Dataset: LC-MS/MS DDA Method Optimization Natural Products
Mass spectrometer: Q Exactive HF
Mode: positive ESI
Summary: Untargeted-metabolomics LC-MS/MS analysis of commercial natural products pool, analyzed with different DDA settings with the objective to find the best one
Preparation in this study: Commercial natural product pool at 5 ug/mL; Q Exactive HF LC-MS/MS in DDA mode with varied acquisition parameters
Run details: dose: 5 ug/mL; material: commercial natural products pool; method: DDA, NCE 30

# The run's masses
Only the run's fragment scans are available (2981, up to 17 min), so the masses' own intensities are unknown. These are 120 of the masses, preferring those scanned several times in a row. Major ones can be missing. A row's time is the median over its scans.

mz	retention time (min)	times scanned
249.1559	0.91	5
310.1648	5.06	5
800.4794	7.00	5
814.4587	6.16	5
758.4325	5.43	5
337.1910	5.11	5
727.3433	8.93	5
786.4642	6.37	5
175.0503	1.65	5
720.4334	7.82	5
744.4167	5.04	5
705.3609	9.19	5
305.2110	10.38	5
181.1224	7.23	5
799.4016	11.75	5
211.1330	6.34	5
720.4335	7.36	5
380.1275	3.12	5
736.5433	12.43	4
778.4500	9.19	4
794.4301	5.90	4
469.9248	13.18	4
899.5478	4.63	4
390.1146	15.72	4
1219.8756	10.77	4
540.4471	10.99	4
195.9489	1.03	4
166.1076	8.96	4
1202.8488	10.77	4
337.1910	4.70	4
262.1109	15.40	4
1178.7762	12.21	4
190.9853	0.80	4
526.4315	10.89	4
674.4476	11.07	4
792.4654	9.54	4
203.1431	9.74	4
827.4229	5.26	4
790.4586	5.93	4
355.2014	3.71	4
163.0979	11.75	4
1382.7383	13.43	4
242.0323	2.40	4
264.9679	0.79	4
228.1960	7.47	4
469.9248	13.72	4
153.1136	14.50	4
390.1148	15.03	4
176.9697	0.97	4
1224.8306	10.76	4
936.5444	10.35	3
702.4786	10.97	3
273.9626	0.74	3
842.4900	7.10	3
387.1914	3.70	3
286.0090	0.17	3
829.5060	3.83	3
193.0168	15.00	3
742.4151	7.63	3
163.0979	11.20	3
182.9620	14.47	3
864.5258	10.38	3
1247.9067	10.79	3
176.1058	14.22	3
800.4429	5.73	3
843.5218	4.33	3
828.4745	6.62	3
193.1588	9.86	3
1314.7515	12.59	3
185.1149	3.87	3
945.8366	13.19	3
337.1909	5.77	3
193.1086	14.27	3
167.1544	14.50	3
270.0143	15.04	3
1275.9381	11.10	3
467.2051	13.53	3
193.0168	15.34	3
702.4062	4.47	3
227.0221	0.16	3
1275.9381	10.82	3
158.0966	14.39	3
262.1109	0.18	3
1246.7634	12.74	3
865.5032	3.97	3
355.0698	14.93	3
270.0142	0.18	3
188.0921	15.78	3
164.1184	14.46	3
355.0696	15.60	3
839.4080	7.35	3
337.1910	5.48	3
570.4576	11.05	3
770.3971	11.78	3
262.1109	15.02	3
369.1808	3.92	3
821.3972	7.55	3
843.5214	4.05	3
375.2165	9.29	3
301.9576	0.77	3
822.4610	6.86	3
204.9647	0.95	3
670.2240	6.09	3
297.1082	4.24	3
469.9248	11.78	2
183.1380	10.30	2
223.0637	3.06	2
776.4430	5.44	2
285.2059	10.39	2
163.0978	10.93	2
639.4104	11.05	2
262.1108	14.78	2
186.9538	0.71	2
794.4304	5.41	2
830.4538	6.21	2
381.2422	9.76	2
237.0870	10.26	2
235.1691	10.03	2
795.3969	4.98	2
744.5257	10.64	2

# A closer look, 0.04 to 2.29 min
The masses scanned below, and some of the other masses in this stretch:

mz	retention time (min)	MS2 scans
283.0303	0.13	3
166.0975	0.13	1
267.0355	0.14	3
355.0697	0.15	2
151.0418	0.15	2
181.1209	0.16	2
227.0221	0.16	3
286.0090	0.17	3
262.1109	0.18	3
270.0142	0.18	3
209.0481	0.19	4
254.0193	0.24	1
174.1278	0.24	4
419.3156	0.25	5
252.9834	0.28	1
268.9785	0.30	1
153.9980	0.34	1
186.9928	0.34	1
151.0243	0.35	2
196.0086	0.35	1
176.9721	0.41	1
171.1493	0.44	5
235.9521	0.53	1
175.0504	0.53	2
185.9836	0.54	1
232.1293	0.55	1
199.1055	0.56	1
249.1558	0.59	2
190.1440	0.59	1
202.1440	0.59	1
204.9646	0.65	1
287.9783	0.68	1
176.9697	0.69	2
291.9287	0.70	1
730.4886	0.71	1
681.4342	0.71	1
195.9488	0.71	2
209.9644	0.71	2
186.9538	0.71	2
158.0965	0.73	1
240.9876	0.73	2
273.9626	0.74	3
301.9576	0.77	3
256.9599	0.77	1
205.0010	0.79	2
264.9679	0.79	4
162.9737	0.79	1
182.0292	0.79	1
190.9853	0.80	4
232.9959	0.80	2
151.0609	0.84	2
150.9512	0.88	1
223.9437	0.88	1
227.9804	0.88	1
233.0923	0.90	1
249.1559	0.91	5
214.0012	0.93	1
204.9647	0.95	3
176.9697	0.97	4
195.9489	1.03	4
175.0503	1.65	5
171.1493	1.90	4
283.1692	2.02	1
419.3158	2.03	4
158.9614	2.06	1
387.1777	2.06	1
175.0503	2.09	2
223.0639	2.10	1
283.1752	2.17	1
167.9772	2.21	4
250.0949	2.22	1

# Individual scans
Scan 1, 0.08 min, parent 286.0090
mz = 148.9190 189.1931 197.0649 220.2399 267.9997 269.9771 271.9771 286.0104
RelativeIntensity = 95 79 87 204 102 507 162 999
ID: Reads as inorganic or metal-containing ion. A better scan would help confirm this.

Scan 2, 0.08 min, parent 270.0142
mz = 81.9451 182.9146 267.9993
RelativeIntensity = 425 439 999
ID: Probably not a sample metabolite as such: magnesium adduct ion, MgC14H7O3Na+. A better scan would help confirm this.

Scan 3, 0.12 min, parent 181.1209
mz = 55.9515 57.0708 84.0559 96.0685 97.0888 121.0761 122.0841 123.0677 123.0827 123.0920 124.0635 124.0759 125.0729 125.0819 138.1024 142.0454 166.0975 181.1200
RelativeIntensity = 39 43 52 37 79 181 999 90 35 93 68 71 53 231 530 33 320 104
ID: Small ions: 166.0975 C8H12N3O+, 138.1024 C7H12N3+, 125.0819 C5H9N4+, 124.0759 C7H10NO+, 123.0920 C7H11N2+, 121.0761 C7H9N2+, 84.0559 C3H6N3+.

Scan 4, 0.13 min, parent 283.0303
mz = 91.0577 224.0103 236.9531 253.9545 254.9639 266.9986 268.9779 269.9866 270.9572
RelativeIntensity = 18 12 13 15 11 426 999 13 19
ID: Reads as inorganic or metal-containing ion.

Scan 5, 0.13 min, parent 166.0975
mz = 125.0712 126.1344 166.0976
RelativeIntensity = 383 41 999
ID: Ion formula C8H12N3O+; adduct and structure open. A better scan would help confirm this.
Peak assignments: 166.0976 C8H12N3O+ precursor; 125.0712 C6H9N2O+ loss of C2H3N

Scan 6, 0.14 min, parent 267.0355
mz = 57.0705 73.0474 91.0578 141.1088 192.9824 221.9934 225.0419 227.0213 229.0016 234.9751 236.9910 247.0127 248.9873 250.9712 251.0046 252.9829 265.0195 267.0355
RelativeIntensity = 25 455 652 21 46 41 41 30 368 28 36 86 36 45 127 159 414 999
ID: Reads as metal adduct ion. A better scan would help confirm this.

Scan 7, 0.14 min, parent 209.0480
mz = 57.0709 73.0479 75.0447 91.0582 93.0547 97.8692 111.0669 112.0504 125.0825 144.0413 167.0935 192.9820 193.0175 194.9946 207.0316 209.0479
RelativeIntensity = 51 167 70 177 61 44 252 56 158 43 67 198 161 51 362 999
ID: Reads as metal adduct ion.

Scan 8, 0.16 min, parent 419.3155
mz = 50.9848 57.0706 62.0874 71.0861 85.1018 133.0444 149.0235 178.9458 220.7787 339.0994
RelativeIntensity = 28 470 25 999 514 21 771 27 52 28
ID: Likely formula C26H42O4 ([M+H]+, ion C26H43O4+). Likely class: Benzene and substituted derivatives.
Peak assignments: 149.0235 C8H5O3+; 85.1018 C6H13+; 71.0861 C5H11+; 57.0706 C4H9+

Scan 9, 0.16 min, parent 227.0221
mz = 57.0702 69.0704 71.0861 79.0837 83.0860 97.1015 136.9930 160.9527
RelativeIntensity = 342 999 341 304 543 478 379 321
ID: Reads as siloxane background ion. A better scan would help confirm this.

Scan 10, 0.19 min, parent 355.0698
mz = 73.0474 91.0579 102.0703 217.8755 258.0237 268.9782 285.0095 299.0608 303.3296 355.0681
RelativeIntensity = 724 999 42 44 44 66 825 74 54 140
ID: Reads as siloxane background ion.

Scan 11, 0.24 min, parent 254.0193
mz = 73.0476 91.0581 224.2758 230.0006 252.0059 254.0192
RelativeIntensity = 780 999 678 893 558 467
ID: Reads as metal adduct ion. A better scan would help confirm this.

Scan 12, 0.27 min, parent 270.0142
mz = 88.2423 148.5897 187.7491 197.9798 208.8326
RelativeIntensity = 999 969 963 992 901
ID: Probably not a sample metabolite as such: magnesium adduct ion, MgC14H7O3Na+. A better scan would help confirm this.

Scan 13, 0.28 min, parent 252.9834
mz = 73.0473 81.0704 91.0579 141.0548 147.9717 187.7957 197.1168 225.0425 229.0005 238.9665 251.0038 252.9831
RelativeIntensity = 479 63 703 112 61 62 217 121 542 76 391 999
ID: Reads as metal adduct ion.

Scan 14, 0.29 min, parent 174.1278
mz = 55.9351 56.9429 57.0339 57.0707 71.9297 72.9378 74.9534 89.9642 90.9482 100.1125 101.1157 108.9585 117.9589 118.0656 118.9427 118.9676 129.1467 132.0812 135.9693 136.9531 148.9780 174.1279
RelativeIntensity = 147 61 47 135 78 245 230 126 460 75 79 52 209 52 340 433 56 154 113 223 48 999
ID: Ion formula C12H16N+; adduct and structure open. A better scan would help confirm this. Much of the strong signal is not assigned to this ion.

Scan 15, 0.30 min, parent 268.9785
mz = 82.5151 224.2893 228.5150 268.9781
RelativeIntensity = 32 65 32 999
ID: Reads as inorganic or metal-containing ion. A better scan would help confirm this.

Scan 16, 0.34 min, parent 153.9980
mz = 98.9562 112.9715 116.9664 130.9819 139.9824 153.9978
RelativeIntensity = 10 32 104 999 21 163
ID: Reads as inorganic or metal-containing ion.

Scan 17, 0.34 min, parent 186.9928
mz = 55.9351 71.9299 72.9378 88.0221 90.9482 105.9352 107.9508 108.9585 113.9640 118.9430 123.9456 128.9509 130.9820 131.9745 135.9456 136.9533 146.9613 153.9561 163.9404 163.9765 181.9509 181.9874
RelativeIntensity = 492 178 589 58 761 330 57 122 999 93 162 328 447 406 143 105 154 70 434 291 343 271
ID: Reads as inorganic or metal-containing ion.

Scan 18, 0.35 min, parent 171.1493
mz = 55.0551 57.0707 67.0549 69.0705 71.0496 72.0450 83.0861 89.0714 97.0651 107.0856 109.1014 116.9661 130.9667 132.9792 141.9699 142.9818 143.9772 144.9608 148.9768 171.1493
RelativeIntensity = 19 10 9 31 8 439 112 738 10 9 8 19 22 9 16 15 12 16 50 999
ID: Likely formula C9H18N2O ([M+H]+, ion C9H19N2O+).
Peak assignments: 171.1493 C9H19N2O+ precursor; 89.0714 C3H9N2O+ loss of C6H10; 83.0861 C6H11+ loss of C3H8N2O; 72.0450 C3H6NO+ loss of C6H13N; 69.0705 C5H9+
Ranked candidates for C9H18N2O [M+H]+: 3-Cyclohexyl-1,1-dimethylurea, CN(C)C(=O)NC1CCCCC1 (0.14); other (0.86)

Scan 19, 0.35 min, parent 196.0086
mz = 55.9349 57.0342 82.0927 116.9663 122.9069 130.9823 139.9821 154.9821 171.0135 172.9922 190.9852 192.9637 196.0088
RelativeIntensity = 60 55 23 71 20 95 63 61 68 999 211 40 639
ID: Reads as inorganic or metal-containing ion.

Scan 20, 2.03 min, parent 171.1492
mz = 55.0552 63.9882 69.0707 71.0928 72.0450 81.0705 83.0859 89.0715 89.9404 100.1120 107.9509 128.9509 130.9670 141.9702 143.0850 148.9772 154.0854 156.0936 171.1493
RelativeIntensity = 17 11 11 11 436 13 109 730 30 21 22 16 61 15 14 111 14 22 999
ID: Likely formula C9H18N2O ([M+H]+, ion C9H19N2O+).
Peak assignments: 171.1493 C9H19N2O+ precursor; 89.0715 C3H9N2O+ loss of C6H10; 83.0859 C6H11+ loss of C3H8N2O; 72.0450 C3H6NO+ loss of C6H13N
Ranked candidates for C9H18N2O [M+H]+: 3-Cyclohexyl-1,1-dimethylurea, CN(C)C(=O)NC1CCCCC1 (0.14); other (0.86)

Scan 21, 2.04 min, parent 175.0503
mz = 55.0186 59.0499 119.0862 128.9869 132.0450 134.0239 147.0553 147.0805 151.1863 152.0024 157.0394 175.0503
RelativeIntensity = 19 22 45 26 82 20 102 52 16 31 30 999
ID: Tentatively Toluene diisocyanate, Cc1ccc(N=C=O)cc1N=C=O (C9H6N2O2, [M+H]+).
Peak assignments: 175.0503 C9H7N2O2+ precursor; 157.0394 C9H5N2O+ loss of H2O; 147.0553 C8H7N2O+ loss of CO; 134.0239 C7H4NO2+ loss of C2H3N; 132.0450 C8H6NO+ loss of HNCO; 55.0186 C3H3O+
Ranked candidates for C9H6N2O2 [M+H]+: Toluene diisocyanate, Cc1ccc(N=C=O)cc1N=C=O (0.56); O=C1NCc2oc3cccnc3c21 (0.07); 3-hydroxy-1,6-naphthyridine-4-carbaldehyde, O=Cc1c(O)cnc2ccncc12 (0.06); other (0.31)

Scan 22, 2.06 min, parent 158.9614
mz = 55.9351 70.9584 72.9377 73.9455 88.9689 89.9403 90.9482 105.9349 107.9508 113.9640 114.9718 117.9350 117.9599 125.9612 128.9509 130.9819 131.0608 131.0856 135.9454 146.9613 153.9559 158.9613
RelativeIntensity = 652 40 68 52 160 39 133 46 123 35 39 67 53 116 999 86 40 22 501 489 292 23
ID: Reads as salt cluster ion.

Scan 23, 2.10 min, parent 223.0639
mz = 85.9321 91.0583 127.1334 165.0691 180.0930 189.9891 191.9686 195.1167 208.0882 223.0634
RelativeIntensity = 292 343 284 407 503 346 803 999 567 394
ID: Probably not a sample metabolite as such: calcium adduct ion, CaC10H15O3+.

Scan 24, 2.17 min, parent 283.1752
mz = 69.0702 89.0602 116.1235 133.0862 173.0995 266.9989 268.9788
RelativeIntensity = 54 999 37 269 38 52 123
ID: Tentatively Hexaethylene glycol, OCCOCCOCCOCCOCCOCCO (C12H26O7, [M+H]+). Likely class: Organooxygen compounds.
Peak assignments: 133.0862 C6H13O3+; 89.0602 C4H9O2+; 69.0702 C5H9+
Ranked candidates for C12H26O7 [M+H]+: Hexaethylene glycol, OCCOCCOCCOCCOCCOCCO (0.63); other (0.37)

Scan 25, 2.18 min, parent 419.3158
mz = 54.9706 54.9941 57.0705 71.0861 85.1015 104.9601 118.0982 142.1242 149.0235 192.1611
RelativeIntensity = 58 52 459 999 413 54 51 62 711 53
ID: Likely formula C26H42O4 ([M+H]+, ion C26H43O4+). Likely class: Benzene and substituted derivatives.
Peak assignments: 149.0235 C8H5O3+; 85.1015 C6H13+; 71.0861 C5H11+; 57.0705 C4H9+

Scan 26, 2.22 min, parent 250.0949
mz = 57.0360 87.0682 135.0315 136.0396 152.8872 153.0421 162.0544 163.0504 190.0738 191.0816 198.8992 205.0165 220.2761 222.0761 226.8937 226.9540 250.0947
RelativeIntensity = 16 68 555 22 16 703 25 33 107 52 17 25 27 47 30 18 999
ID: Probably not a sample metabolite as such: calcium adduct ion, CaC6H18N4O4+.

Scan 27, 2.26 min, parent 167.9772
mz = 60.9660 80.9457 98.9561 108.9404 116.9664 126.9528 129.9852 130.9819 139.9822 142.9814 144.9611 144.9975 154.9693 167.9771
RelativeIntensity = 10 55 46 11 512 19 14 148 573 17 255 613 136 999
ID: Reads as inorganic or metal-containing ion.

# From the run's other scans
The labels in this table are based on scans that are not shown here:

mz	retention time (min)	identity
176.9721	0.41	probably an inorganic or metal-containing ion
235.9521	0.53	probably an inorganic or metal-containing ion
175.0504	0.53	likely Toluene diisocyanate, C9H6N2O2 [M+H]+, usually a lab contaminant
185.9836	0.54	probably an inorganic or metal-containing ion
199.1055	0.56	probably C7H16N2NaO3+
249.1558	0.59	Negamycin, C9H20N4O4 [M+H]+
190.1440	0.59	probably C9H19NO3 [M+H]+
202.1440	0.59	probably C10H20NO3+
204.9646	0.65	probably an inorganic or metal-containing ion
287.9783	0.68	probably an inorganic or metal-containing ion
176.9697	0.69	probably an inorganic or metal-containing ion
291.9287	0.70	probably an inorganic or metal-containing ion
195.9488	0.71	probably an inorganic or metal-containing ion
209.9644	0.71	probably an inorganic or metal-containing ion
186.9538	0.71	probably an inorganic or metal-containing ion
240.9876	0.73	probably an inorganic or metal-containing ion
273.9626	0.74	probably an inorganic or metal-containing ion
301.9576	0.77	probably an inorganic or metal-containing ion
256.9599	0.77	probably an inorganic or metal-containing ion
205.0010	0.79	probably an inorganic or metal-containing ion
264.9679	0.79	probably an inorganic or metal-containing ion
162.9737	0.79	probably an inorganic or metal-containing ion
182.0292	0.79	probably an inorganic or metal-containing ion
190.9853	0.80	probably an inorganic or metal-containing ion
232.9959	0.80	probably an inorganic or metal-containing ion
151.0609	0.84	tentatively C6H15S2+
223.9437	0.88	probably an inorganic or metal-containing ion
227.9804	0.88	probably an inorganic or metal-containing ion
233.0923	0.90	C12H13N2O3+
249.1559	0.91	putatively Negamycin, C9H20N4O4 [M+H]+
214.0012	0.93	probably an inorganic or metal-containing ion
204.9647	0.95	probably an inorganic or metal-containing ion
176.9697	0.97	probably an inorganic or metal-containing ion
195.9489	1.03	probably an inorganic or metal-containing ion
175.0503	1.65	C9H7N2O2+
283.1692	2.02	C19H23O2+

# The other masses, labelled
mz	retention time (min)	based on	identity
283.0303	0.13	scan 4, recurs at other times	probably an inorganic or metal-containing ion (perhaps background, or a peak's tail)
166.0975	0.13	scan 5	probably C8H12N3O+
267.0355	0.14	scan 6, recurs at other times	probably a metal adduct ion (perhaps background, or a peak's tail)
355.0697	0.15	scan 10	probably a siloxane background ion
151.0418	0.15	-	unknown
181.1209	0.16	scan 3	unknown
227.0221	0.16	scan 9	probably a siloxane background ion
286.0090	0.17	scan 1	probably an inorganic or metal-containing ion
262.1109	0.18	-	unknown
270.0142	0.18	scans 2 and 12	probably a magnesium adduct ion
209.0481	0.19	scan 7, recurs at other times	probably a metal adduct ion (perhaps background, or a peak's tail)
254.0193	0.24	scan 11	probably a metal adduct ion
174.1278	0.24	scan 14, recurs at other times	probably C12H16N+ (the spectrum may be mixed) (perhaps background, or a peak's tail)
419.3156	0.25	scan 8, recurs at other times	probably C26H42O4 [M+H]+ (perhaps background, or a peak's tail)
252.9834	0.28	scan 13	probably a metal adduct ion
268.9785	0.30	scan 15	probably an inorganic or metal-containing ion
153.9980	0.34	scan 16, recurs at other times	probably an inorganic or metal-containing ion (perhaps background, or a peak's tail)
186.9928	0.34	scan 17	probably an inorganic or metal-containing ion
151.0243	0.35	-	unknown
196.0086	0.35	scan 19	probably an inorganic or metal-containing ion
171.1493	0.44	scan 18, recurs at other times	probably C9H18N2O [M+H]+ (perhaps background, or a peak's tail)
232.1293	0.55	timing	probably [M+H-NH3]+ of the molecule that gives 249.1558 (Negamycin)
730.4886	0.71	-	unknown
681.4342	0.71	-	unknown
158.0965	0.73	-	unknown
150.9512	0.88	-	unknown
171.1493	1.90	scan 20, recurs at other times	probably C9H18N2O [M+H]+ (perhaps background, or a peak's tail)
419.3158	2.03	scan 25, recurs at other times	probably C26H42O4 [M+H]+ (perhaps background, or a peak's tail)
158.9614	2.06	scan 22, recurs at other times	probably a salt cluster ion (perhaps background, or a peak's tail)
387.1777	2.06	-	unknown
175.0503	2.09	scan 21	tentatively Toluene diisocyanate, C9H6N2O2 [M+H]+, usually a lab contaminant
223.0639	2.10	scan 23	probably a calcium adduct ion
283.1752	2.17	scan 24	tentatively Hexaethylene glycol, C12H26O7 [M+H]+, usually a lab contaminant
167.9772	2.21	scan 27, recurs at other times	probably an inorganic or metal-containing ion (perhaps background, or a peak's tail)
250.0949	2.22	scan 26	probably a calcium adduct ion

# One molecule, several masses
- At 0.59 min, 2 masses probably come from one molecule, Negamycin (C9H20N4O4): 249.1558 [M+H]+ and 232.1293 [M+H-NH3]+.